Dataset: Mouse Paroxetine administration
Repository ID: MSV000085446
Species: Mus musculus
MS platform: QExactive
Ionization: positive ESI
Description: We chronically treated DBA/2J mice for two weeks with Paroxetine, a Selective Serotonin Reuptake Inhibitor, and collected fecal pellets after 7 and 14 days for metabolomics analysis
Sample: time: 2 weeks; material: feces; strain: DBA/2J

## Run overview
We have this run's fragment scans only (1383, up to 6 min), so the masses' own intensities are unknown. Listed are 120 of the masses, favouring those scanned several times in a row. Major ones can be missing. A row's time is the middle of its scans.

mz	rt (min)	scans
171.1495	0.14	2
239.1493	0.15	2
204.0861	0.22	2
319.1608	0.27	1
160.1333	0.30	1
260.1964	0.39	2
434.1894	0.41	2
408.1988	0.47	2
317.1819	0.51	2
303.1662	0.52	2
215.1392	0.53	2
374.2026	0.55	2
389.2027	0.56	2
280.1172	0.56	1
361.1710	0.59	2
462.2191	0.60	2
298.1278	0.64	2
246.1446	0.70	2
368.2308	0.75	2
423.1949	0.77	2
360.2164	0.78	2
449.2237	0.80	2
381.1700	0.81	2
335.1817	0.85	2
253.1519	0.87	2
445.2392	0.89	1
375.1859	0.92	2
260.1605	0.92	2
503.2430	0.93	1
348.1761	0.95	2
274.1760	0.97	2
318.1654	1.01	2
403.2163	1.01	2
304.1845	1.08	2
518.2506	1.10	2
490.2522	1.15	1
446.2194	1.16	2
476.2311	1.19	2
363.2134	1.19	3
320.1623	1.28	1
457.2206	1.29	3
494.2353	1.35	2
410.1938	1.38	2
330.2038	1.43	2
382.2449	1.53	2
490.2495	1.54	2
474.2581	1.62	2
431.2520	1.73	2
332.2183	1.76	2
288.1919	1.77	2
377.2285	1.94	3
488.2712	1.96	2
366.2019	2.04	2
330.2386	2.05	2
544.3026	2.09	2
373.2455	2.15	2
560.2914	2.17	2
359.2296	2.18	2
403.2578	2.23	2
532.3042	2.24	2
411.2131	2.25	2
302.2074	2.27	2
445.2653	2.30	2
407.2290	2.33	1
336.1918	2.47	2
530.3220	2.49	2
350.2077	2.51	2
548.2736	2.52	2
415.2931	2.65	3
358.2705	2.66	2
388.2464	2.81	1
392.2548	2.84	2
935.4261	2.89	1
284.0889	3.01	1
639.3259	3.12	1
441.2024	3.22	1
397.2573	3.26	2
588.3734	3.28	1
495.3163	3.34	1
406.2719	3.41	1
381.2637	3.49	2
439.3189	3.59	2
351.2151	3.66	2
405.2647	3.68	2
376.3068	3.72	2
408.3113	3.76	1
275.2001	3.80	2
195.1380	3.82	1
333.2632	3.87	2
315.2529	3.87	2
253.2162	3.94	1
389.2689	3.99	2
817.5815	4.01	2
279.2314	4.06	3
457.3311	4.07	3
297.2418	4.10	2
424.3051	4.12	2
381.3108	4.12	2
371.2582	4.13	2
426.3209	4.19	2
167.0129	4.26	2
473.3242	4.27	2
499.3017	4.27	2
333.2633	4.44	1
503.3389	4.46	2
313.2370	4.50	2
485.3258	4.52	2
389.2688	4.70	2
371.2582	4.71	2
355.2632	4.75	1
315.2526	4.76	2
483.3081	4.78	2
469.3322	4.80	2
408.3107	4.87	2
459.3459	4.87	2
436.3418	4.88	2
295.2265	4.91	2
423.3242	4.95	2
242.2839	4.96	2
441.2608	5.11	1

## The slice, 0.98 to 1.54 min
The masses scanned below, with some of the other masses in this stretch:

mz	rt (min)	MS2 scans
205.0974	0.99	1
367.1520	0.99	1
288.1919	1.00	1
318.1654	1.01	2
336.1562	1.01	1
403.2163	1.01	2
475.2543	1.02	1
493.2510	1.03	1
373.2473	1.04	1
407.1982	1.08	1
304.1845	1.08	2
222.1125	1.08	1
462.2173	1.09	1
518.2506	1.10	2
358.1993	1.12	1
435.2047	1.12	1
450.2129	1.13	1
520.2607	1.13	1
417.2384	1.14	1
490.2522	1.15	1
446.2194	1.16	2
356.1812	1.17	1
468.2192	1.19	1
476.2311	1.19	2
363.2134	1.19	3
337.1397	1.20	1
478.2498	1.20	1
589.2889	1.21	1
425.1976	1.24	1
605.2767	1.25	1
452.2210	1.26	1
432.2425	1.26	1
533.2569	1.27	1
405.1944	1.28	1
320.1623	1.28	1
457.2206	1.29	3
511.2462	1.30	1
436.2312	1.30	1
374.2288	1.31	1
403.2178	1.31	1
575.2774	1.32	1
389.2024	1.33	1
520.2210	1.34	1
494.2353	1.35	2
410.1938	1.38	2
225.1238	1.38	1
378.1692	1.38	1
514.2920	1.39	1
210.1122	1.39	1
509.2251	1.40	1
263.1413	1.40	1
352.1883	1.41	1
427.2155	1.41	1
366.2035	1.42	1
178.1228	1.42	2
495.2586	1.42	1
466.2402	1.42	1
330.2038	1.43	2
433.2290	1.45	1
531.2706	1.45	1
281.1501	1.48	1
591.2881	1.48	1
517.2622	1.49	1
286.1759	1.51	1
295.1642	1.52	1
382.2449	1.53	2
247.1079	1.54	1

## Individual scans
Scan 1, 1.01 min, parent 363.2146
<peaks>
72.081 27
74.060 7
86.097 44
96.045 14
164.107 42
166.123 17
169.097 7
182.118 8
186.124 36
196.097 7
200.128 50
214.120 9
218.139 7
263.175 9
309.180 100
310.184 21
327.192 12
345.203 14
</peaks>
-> C16H31N2O7+; most likely C16H30N2O7 as [M+H]+. No structure assigned. (p = 0.96).
Peak assignments: 72.081 C4H10N+ | 74.060 C3H8NO+ | 86.097 C5H12N+ | 96.045 C5H6NO+ | 164.107 C10H14NO+ | 166.123 C10H16NO+ (loss of C6H15NO6) | 169.097 C8H13N2O2+ (loss of C8H18O5) | 182.118 C10H16NO2+ (loss of C6H15NO5) | 196.097 C10H14NO3+ | 200.128 C10H18NO3+ (loss of C6H13NO4) | 218.139 C10H20NO4+ (loss of C6H11NO3) | 263.175 C15H23N2O2+ | 309.180 C16H25N2O4+ (loss of 3 H2O) | 327.192 C16H27N2O5+ (loss of 2 H2O) | 345.203 C16H29N2O6+ (loss of H2O)

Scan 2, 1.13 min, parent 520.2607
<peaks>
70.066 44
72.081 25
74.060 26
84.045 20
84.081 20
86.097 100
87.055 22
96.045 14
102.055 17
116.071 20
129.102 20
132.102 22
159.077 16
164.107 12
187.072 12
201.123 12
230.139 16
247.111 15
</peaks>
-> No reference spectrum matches. Formula: undetermined. Low-mass fragments fit 164.107 C10H14NO+, 116.071 C5H10NO2+, 102.055 C4H8NO2+, 87.055 C3H7N2O+, 86.097 C5H12N+, 84.081 C5H10N+, 84.045 C4H6NO+, 74.060 C3H8NO+, 72.081 C4H10N+, 70.066 C4H8N+. Commonly read as 86.097 (leucine or isoleucine immonium), 84.081 (lysine or pipecolate immonium), 84.045 (glutamate or glutamine fragment), though other structures fit.

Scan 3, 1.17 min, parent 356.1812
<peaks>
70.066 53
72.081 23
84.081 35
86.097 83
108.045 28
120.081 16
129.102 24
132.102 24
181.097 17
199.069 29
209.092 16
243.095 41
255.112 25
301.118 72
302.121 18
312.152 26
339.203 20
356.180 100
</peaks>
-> C14H27N3NaO6+; most likely C14H27N3O6 as [M+Na]+. No structure assigned. (p = 0.92).
Peak assignments: 70.066 C4H8N+ | 72.081 C4H10N+ | 84.081 C5H10N+ | 86.097 C5H12N+ | 108.045 C6H6NO+ | 132.102 C6H14NO2+ | 181.097 C9H13N2O2+ | 199.069 C6H12N2NaO4+ (loss of C8H15NO2) | 243.095 C8H16N2NaO5+ (loss of C6H11NO) | 312.152 C12H23N3NaO5+ (loss of C2H4O) | 356.180 precursor

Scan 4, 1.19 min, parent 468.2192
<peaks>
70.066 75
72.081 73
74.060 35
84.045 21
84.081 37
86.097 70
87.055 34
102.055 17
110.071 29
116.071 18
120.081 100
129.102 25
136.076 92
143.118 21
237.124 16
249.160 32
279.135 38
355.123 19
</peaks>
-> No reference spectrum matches. Tentative formulas, best first: C18H34N3O11+, score 0.21. Low-mass fragments fit 116.071 C5H10NO2+, 110.071 C5H8N3+, 102.055 C4H8NO2+, 87.055 C3H7N2O+, 86.097 C5H12N+, 84.081 C5H10N+, 84.045 C4H6NO+, 74.060 C3H8NO+, 72.081 C4H10N+, 70.066 C4H8N+. Commonly read as 110.071 (histidine immonium), 86.097 (leucine or isoleucine immonium), 84.081 (lysine or pipecolate immonium), though other structures fit.

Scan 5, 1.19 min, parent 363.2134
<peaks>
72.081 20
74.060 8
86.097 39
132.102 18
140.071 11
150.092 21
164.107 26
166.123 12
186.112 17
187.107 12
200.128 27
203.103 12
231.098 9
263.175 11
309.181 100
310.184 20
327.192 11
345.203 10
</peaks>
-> C16H31N2O7+; most likely C16H30N2O7 as [M+H]+. No structure assigned. (p = 0.95).
Peak assignments: 72.081 C4H10N+ | 74.060 C3H8NO+ | 86.097 C5H12N+ | 132.102 C6H14NO2+ | 140.071 C7H10NO2+ | 150.092 C9H12NO+ | 164.107 C10H14NO+ | 166.123 C10H16NO+ (loss of C6H15NO6) | 186.112 C9H16NO3+ (loss of C7H15NO4) | 187.107 C8H15N2O3+ (loss of C8H16O4) | 200.128 C10H18NO3+ (loss of C6H13NO4) | 203.103 C8H15N2O4+ (loss of C8H16O3) | 231.098 C9H15N2O5+ (loss of C7H16O2) | 263.175 C15H23N2O2+ | 309.181 C16H25N2O4+ (loss of 3 H2O) | 327.192 C16H27N2O5+ (loss of 2 H2O) | 345.203 C16H29N2O6+ (loss of H2O)

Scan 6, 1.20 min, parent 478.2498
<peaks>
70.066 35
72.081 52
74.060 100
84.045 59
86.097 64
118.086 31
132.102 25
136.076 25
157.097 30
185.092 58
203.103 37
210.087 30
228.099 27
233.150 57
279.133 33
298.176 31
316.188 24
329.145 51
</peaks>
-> C19H36N5O9+; most likely C19H35N5O9 as [M+H]+. No structure assigned. (p = 0.94). Class: Carboxylic acids and derivatives.
Peak assignments: 70.066 C4H8N+ | 72.081 C4H10N+ | 74.060 C3H8NO+ | 84.045 C4H6NO+ | 86.097 C5H12N+ | 118.086 C5H12NO2+ | 132.102 C6H14NO2+ | 136.076 C8H10NO+ | 157.097 C7H13N2O2+ | 185.092 C8H13N2O3+ | 203.103 C8H15N2O4+ | 210.087 C9H12N3O3+ | 228.099 C9H14N3O4+ | 233.150 C10H21N2O4+ | 298.176 C14H24N3O4+ (loss of C5H12N2O5) | 316.188 C14H26N3O5+ (loss of C5H10N2O4) | 329.145 C13H21N4O6+ (loss of C6H15NO3)

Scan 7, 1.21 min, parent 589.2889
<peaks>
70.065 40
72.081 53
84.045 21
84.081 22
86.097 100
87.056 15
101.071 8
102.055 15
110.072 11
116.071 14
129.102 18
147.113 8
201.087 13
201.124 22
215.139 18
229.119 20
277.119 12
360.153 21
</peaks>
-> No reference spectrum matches. Formula: undetermined. Low-mass fragments fit 147.113 C6H15N2O2+, 116.071 C5H10NO2+, 102.055 C4H8NO2+, 101.071 C4H9N2O+, 87.056 C3H7N2O+, 86.097 C5H12N+, 84.081 C5H10N+, 84.045 C4H6NO+, 72.081 C4H10N+, 70.065 C4H8N+. Commonly read as 86.097 (leucine or isoleucine immonium), 84.081 (lysine or pipecolate immonium), 84.045 (glutamate or glutamine fragment), though other structures fit.

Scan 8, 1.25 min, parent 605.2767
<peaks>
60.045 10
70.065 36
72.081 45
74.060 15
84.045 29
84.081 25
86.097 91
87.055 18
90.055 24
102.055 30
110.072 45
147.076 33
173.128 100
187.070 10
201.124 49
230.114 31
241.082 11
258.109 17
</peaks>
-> C24H41N6O12+; most likely C24H40N6O12 as [M+H]+. No structure assigned. (p = 0.98).
Peak assignments: 60.045 C2H6NO+ | 70.065 C4H8N+ | 72.081 C4H10N+ | 74.060 C3H8NO+ | 84.045 C4H6NO+ | 84.081 C5H10N+ | 86.097 C5H12N+ | 87.055 C3H7N2O+ | 90.055 C3H8NO2+ | 102.055 C4H8NO2+ | 110.072 C5H8N3+ | 147.076 C5H11N2O3+ | 173.128 C8H17N2O2+ | 201.124 C9H17N2O3+ | 230.114 C9H16N3O4+ | 258.109 C10H16N3O5+

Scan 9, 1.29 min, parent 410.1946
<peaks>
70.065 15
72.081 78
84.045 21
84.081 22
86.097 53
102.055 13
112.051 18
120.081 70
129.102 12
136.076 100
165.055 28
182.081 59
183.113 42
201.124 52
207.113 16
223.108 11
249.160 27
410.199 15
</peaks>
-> Level 3: related to the [M+H]+ ion of Glu-Val-Phe, CC(C)C(NC(=O)C(N)CCC(=O)O)C(=O)NC(Cc1ccccc1)C(=O)O, with +O (+15.9949 Da). That gives C19H27N3O7 ([M+H]+). The formula is firmer than the structure.
Peak assignments: 70.065 C4H8N+ | 72.081 C4H10N+ | 84.045 C4H6NO+ | 84.081 C5H10N+ | 86.097 C5H12N+ | 102.055 C4H8NO2+ | 136.076 C8H10NO+ | 165.055 C9H9O3+ | 182.081 C9H12NO3+ | 183.113 C9H15N2O2+ | 201.124 C9H17N2O3+

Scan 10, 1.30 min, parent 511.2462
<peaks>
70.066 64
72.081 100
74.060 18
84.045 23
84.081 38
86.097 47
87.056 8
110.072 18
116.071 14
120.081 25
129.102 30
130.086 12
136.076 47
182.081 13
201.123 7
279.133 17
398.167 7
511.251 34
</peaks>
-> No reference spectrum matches. Formula: undetermined. Low-mass fragments fit 136.076 C8H10NO+, 116.071 C5H10NO2+, 87.056 C3H7N2O+, 86.097 C5H12N+, 84.081 C5H10N+, 84.045 C4H6NO+, 74.060 C3H8NO+, 72.081 C4H10N+, 70.066 C4H8N+. Commonly read as 136.076 (tyrosine immonium), 86.097 (leucine or isoleucine immonium), 84.081 (lysine or pipecolate immonium), though other structures fit.

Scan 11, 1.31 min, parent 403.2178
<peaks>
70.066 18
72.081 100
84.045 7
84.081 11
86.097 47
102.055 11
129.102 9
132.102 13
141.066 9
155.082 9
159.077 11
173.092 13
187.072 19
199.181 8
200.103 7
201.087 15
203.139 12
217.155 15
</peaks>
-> C17H31N4O7+; most likely C17H30N4O7 as [M+H]+. No structure assigned. (p = 0.95).
Peak assignments: 70.066 C4H8N+ | 72.081 C4H10N+ | 84.045 C4H6NO+ | 84.081 C5H10N+ | 86.097 C5H12N+ | 102.055 C4H8NO2+ | 132.102 C6H14NO2+ | 141.066 C6H9N2O2+ | 155.082 C7H11N2O2+ | 159.077 C6H11N2O3+ | 173.092 C7H13N2O3+ | 187.072 C7H11N2O4+ | 199.181 C11H23N2O+ | 200.103 C8H14N3O3+ | 201.087 C8H13N2O4+ | 203.139 C9H19N2O3+ | 217.155 C10H21N2O3+ (loss of C7H10N2O4)

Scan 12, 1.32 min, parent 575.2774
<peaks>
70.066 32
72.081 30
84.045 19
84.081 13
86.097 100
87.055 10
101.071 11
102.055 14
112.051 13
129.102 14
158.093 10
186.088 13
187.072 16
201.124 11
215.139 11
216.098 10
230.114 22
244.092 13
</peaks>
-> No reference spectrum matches. Formula: undetermined. Low-mass fragments fit 102.055 C4H8NO2+, 101.071 C4H9N2O+, 87.055 C3H7N2O+, 86.097 C5H12N+, 84.081 C5H10N+, 84.045 C4H6NO+, 72.081 C4H10N+, 70.066 C4H8N+. Commonly read as 86.097 (leucine or isoleucine immonium), 84.045 (glutamate or glutamine fragment), 70.066 (proline immonium), though other structures fit.

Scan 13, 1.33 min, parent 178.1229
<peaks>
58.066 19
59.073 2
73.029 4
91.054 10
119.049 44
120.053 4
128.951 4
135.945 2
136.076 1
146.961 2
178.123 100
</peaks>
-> The ion is C11H16NO+. (p = 1.00).
Ranked candidates for C11H16NO [M]+: (3-formylphenyl)methyl-trimethylazanium, C[N+](C)(C)Cc1cccc(C=O)c1 34% | (2-formylphenyl)methyl-trimethylazanium, C[N+](C)(C)Cc1ccccc1C=O 27% | trimethyl(phenacyl)azanium, C[N+](C)(C)CC(=O)c1ccccc1 16% | (4-formylphenyl)methyl-trimethylazanium, C[N+](C)(C)Cc1ccc(C=O)cc1 4% | other 19%
Peak assignments: 58.066 C3H8N+ (loss of C8H8O) | 91.054 C7H7+ (loss of C4H9NO) | 119.049 C8H7O+ (loss of C3H9N) | 178.123 precursor

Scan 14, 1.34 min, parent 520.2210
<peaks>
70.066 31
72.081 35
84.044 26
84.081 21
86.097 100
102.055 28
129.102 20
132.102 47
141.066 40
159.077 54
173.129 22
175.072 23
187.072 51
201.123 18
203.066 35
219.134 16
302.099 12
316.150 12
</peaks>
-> C20H34N5O11+; most likely C20H33N5O11 as [M+H]+. No structure assigned. (p = 0.97).
Peak assignments: 70.066 C4H8N+ | 72.081 C4H10N+ | 84.044 C4H6NO+ | 84.081 C5H10N+ | 86.097 C5H12N+ | 102.055 C4H8NO2+ | 132.102 C6H14NO2+ | 141.066 C6H9N2O2+ | 159.077 C6H11N2O3+ | 173.129 C8H17N2O2+ | 175.072 C6H11N2O4+ | 187.072 C7H11N2O4+ | 201.123 C9H17N2O3+ | 203.066 C7H11N2O5+ | 219.134 C9H19N2O4+ | 302.099 C11H16N3O7+ | 316.150 C13H22N3O6+

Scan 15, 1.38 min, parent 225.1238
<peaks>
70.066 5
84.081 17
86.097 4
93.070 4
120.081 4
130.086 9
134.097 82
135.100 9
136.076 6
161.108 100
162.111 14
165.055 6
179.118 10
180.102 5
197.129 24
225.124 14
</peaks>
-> C11H17N2O3+; most likely C11H16N2O3 as [M+H]+. No structure assigned. (p = 0.81).
Ranked candidates for C11H16N2O3 [M+H]+: 2-amino-6-(2-formylpyrrol-1-yl)hexanoic acid, NC(CCCCn1cccc1C=O)C(=O)O 20% | O=CNC(CCCCn1cccc1)C(=O)O (in silico) 5% | other 75%
Peak assignments: 70.066 C4H8N+ (loss of C7H9NO3) | 84.081 C5H10N+ (loss of C6H7NO3) | 86.097 C5H12N+ (loss of C6H5NO3) | 130.086 C6H12NO2+ (loss of C5H5NO) | 134.097 C9H12N+ (loss of C2H5NO3) | 136.076 C8H10NO+ (loss of C3H7NO2) | 161.108 C10H13N2+ (loss of CH2O2 + H2O) | 165.055 C9H9O3+ (loss of C2H8N2) | 179.118 C10H15N2O+ (loss of CH2O2) | 180.102 C10H14NO2+ (loss of CH3NO) | 197.129 C10H17N2O2+ (loss of CO) | 225.124 precursor

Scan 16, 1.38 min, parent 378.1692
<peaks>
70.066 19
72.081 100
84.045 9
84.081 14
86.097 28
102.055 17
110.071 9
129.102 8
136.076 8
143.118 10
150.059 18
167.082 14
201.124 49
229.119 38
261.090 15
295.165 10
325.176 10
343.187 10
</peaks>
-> C15H28N3O6S+; most likely C15H27N3O6S as [M+H]+. No structure assigned. (p = 0.98).
Ranked candidates for C15H27N3O6S [M+H]+: Val-Glu-Met, CSCCC(NC(=O)C(CCC(=O)O)NC(=O)C(N)C(C)C)C(=O)O 50% | other 50%
Peak assignments: 70.066 C4H8N+ | 72.081 C4H10N+ | 84.045 C4H6NO+ | 84.081 C5H10N+ | 86.097 C5H12N+ | 102.055 C4H8NO2+ | 110.071 C5H8N3+ | 136.076 C8H10NO+ | 143.118 C7H15N2O+ | 150.059 C5H12NO2S+ | 167.082 C8H11N2O2+ | 201.124 C9H17N2O3+ (loss of C6H11NO3S) | 229.119 C10H17N2O4+ (loss of C5H11NO2S) | 261.090 C10H17N2O4S+ (loss of C5H11NO2) | 295.165 C15H23N2O4+

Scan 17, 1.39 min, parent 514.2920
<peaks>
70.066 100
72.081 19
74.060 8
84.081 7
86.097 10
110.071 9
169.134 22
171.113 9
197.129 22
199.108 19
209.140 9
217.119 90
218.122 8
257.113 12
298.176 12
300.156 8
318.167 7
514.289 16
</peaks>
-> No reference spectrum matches. Formula: undetermined. Low-mass fragments fit 86.097 C5H12N+, 84.081 C5H10N+, 74.060 C3H8NO+, 72.081 C4H10N+, 70.066 C4H8N+. Commonly read as 70.066 (proline immonium), though other structures fit.

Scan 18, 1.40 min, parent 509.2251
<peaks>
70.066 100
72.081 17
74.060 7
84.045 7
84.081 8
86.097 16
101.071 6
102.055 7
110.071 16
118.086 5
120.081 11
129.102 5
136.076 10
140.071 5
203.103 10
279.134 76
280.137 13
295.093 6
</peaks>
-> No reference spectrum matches. Formula: undetermined. Low-mass fragments fit 102.055 C4H8NO2+, 101.071 C4H9N2O+, 86.097 C5H12N+, 84.081 C5H10N+, 84.045 C4H6NO+, 74.060 C3H8NO+, 72.081 C4H10N+, 70.066 C4H8N+. Commonly read as 86.097 (leucine or isoleucine immonium), 70.066 (proline immonium), though other structures fit.

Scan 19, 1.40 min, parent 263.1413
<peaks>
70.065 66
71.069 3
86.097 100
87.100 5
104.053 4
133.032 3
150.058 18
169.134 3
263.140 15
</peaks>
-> The ion is C11H23N2O3S+. (p = 0.95). Class: Carboxylic acids and derivatives.
Peak assignments: 70.065 C4H8N+ (loss of C7H15NO3S) | 86.097 C5H12N+ (loss of C6H11NO3S) | 150.058 C5H12NO2S+ (loss of C6H11NO) | 263.140 precursor

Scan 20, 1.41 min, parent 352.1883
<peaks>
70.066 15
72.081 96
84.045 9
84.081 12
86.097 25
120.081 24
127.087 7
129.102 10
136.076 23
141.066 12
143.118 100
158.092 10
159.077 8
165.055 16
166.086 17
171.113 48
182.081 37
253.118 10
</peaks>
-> C17H26N3O5+; most likely C17H25N3O5 as [M+H]+. No structure assigned. (p = 0.95).
Ranked candidates for C17H25N3O5 [M+H]+: Ala-Val-Tyr, CC(N)C(=O)NC(C(=O)NC(Cc1ccc(O)cc1)C(=O)O)C(C)C 51% | Val-Ala-Tyr, CC(NC(=O)C(N)C(C)C)C(=O)NC(Cc1ccc(O)cc1)C(=O)O 10% | Gly-Leu-Tyr, CC(C)CC(NC(=O)CN)C(=O)NC(Cc1ccc(O)cc1)C(=O)O 8% | other 31%
Peak assignments: 70.066 C4H8N+ | 72.081 C4H10N+ | 84.045 C4H6NO+ | 84.081 C5H10N+ | 86.097 C5H12N+ | 127.087 C6H11N2O+ | 136.076 C8H10NO+ | 141.066 C6H9N2O2+ | 143.118 C7H15N2O+ | 158.092 C6H12N3O2+ (loss of C11H14O3) | 159.077 C6H11N2O3+ (loss of C11H15NO2) | 165.055 C9H9O3+ (loss of C8H17N3O2) | 166.086 C9H12NO2+ (loss of C8H14N2O3) | 171.113 C8H15N2O2+ (loss of C9H11NO3) | 182.081 C9H12NO3+ (loss of C8H14N2O2) | 253.118 C12H17N2O4+ (loss of C5H9NO)

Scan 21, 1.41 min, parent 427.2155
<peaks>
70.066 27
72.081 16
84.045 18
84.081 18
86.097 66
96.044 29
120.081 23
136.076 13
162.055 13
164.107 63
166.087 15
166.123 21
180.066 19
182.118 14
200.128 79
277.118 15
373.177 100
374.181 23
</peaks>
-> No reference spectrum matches. Formula: undetermined. Low-mass fragments fit 86.097 C5H12N+, 84.081 C5H10N+, 84.045 C4H6NO+, 72.081 C4H10N+, 70.066 C4H8N+. Commonly read as 86.097 (leucine or isoleucine immonium), 84.081 (lysine or pipecolate immonium), 84.045 (glutamate or glutamine fragment), though other structures fit.

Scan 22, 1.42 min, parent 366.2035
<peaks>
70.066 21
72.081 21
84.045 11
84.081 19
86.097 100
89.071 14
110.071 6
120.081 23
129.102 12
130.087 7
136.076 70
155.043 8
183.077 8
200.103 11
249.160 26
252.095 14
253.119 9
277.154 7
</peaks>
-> Tentatively Leu-Tyr-Ala, CC(C)CC(N)C(=O)NC(Cc1ccc(O)cc1)C(=O)NC(C)C(=O)O or a related isomer (C18H27N3O5, [M+H]+). (p = 0.51).
Ranked candidates for C18H27N3O5 [M+H]+: Leu-Tyr-Ala, CC(C)CC(N)C(=O)NC(Cc1ccc(O)cc1)C(=O)NC(C)C(=O)O 10% | Ile-Tyr-Ala, CCC(C)C(N)C(=O)NC(Cc1ccc(O)cc1)C(=O)NC(C)C(=O)O 6% | other 84%
Peak assignments: 70.066 C4H8N+ | 72.081 C4H10N+ | 84.045 C4H6NO+ | 84.081 C5H10N+ | 86.097 C5H12N+ | 89.071 C3H9N2O+ | 110.071 C5H8N3+ | 130.087 C6H12NO2+ | 136.076 C8H10NO+ | 183.077 C8H11N2O3+ (loss of C10H17NO2) | 200.103 C8H14N3O3+ (loss of C10H14O2) | 249.160 C14H21N2O2+ (loss of C4H7NO3) | 253.119 C12H17N2O4+ (loss of C6H11NO) | 277.154 C15H21N2O3+ (loss of C3H7NO2)

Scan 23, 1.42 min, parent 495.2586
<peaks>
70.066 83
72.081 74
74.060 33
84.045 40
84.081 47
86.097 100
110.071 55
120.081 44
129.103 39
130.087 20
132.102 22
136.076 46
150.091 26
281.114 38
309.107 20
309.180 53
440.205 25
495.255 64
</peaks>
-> Best ion formula, uncertain: C22H35N6O7+. A better scan would help confirm this. (p = 0.72).
Peak assignments: 70.066 C4H8N+ | 72.081 C4H10N+ | 74.060 C3H8NO+ | 84.045 C4H6NO+ | 84.081 C5H10N+ | 86.097 C5H12N+ | 110.071 C5H8N3+ | 130.087 C6H12NO2+ | 132.102 C6H14NO2+ | 136.076 C8H10NO+ | 150.091 C9H12NO+ | 281.114 C13H17N2O5+ | 309.180 C16H25N2O4+ (loss of C6H10N4O3) | 495.255 precursor

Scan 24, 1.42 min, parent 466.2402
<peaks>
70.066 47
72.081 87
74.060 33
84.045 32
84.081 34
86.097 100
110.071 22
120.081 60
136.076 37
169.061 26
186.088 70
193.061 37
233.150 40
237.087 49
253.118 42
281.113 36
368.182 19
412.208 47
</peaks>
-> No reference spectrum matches. Formula: undetermined. Mass differences fit 3 H2O to 412.208. Low-mass fragments fit 169.061 C7H9N2O3+, 86.097 C5H12N+, 84.081 C5H10N+, 84.045 C4H6NO+, 74.060 C3H8NO+, 72.081 C4H10N+, 70.066 C4H8N+. Commonly read as 86.097 (leucine or isoleucine immonium), 84.081 (lysine or pipecolate immonium), 84.045 (glutamate or glutamine fragment), though other structures fit.

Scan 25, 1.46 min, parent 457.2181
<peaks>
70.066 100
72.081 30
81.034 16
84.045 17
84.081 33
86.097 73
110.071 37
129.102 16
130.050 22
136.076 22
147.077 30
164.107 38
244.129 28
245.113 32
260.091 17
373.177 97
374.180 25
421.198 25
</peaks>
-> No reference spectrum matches. Tentative formulas, best first: C21H33N2O9+, score 0.19. Mass differences fit 2 H2O to 421.198. Low-mass fragments fit 147.077 C5H11N2O3+, 130.050 C5H8NO3+, 86.097 C5H12N+, 84.081 C5H10N+, 84.045 C4H6NO+, 81.034 C5H5O+, 72.081 C4H10N+, 70.066 C4H8N+. Commonly read as 86.097 (leucine or isoleucine immonium), 84.081 (lysine or pipecolate immonium), 84.045 (glutamate or glutamine fragment), though other structures fit.

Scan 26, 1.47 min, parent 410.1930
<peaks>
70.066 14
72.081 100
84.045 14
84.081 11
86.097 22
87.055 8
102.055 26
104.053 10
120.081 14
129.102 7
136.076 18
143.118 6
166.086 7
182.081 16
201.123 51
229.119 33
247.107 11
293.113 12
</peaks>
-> The ion is C19H28N3O7+. (p = 1.00).
Peak assignments: 70.066 C4H8N+ | 72.081 C4H10N+ | 84.045 C4H6NO+ | 84.081 C5H10N+ | 86.097 C5H12N+ | 87.055 C3H7N2O+ | 102.055 C4H8NO2+ | 136.076 C8H10NO+ | 143.118 C7H15N2O+ | 166.086 C9H12NO2+ | 182.081 C9H12NO3+ | 201.123 C9H17N2O3+ | 229.119 C10H17N2O4+ (loss of C9H11NO3) | 247.107 C13H15N2O3+ (loss of C6H13NO4) | 293.113 C14H17N2O5+ (loss of C5H11NO2)

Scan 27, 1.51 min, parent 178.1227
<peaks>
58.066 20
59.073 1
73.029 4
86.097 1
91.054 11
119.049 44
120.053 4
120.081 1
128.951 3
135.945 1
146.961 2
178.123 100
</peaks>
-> The ion is C11H16NO+. (p = 1.00).
Ranked candidates for C11H16NO [M]+: (3-formylphenyl)methyl-trimethylazanium, C[N+](C)(C)Cc1cccc(C=O)c1 34% | (2-formylphenyl)methyl-trimethylazanium, C[N+](C)(C)Cc1ccccc1C=O 27% | trimethyl(phenacyl)azanium, C[N+](C)(C)CC(=O)c1ccccc1 16% | (4-formylphenyl)methyl-trimethylazanium, C[N+](C)(C)Cc1ccc(C=O)cc1 4% | other 19%
Peak assignments: 58.066 C3H8N+ (loss of C8H8O) | 91.054 C7H7+ (loss of C4H9NO) | 119.049 C8H7O+ (loss of C3H9N) | 178.123 precursor

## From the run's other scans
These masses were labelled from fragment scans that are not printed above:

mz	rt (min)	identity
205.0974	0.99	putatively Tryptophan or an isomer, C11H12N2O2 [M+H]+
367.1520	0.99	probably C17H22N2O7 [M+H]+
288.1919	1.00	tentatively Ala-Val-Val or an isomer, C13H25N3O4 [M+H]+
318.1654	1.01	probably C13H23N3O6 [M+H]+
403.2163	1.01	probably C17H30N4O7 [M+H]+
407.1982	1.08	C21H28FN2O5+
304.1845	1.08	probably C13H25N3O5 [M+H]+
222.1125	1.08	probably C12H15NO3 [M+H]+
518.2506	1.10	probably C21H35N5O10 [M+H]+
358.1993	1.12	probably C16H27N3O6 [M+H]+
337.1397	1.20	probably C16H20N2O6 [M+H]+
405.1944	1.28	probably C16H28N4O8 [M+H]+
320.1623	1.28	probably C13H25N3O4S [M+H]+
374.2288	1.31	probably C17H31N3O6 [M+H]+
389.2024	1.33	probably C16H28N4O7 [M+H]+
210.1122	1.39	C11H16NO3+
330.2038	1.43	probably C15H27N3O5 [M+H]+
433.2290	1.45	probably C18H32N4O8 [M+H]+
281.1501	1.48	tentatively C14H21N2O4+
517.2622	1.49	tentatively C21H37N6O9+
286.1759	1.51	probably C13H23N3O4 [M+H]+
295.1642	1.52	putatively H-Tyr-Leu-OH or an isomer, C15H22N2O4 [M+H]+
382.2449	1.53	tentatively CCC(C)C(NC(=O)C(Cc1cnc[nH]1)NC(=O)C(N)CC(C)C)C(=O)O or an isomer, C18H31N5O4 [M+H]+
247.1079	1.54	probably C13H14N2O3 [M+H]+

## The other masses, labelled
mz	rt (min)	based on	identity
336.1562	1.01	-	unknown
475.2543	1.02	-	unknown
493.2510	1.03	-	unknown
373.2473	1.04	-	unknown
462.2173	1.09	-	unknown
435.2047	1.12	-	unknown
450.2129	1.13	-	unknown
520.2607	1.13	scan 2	unknown
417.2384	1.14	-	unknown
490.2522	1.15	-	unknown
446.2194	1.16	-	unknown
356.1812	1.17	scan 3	probably C14H27N3O6 [M+Na]+
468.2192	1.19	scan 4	unknown
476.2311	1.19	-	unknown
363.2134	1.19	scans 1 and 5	probably C16H30N2O7 [M+H]+
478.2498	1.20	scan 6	probably C19H35N5O9 [M+H]+
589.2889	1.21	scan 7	unknown
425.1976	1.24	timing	probably [M+Na]+ of the molecule that gives 403.2178 (C17H30N4O7)
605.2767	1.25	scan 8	probably C24H40N6O12 [M+H]+
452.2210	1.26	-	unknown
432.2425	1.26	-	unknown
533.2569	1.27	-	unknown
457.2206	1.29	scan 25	unknown
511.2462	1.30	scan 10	unknown
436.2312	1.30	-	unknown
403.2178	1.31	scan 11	probably C17H30N4O7 [M+H]+
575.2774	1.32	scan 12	unknown
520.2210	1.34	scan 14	probably C20H33N5O11 [M+H]+
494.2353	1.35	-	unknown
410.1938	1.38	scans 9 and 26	probably C19H27N3O7 [M+H]+
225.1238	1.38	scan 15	probably C11H16N2O3 [M+H]+
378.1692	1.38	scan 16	probably C15H27N3O6S [M+H]+
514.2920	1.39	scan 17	unknown
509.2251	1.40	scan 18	unknown
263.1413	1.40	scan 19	C11H23N2O3S+
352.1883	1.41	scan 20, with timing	probably C17H25N3O5 [M+H]+, though it may just be [M+Na]+ of the molecule that gives 330.2038 (C15H27N3O5)
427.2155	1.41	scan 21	unknown
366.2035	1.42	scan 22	tentatively Leu-Tyr-Ala or an isomer, C18H27N3O5 [M+H]+
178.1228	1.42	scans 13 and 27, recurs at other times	C11H16NO+ (perhaps background, or a peak's tail)
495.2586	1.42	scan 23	tentatively C22H35N6O7+
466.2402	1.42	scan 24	unknown
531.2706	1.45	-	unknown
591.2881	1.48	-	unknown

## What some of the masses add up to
- At 1.31 min, 2 masses probably come from one molecule, C17H30N4O7: 403.2178 [M+H]+ and 425.1976 [M+Na]+.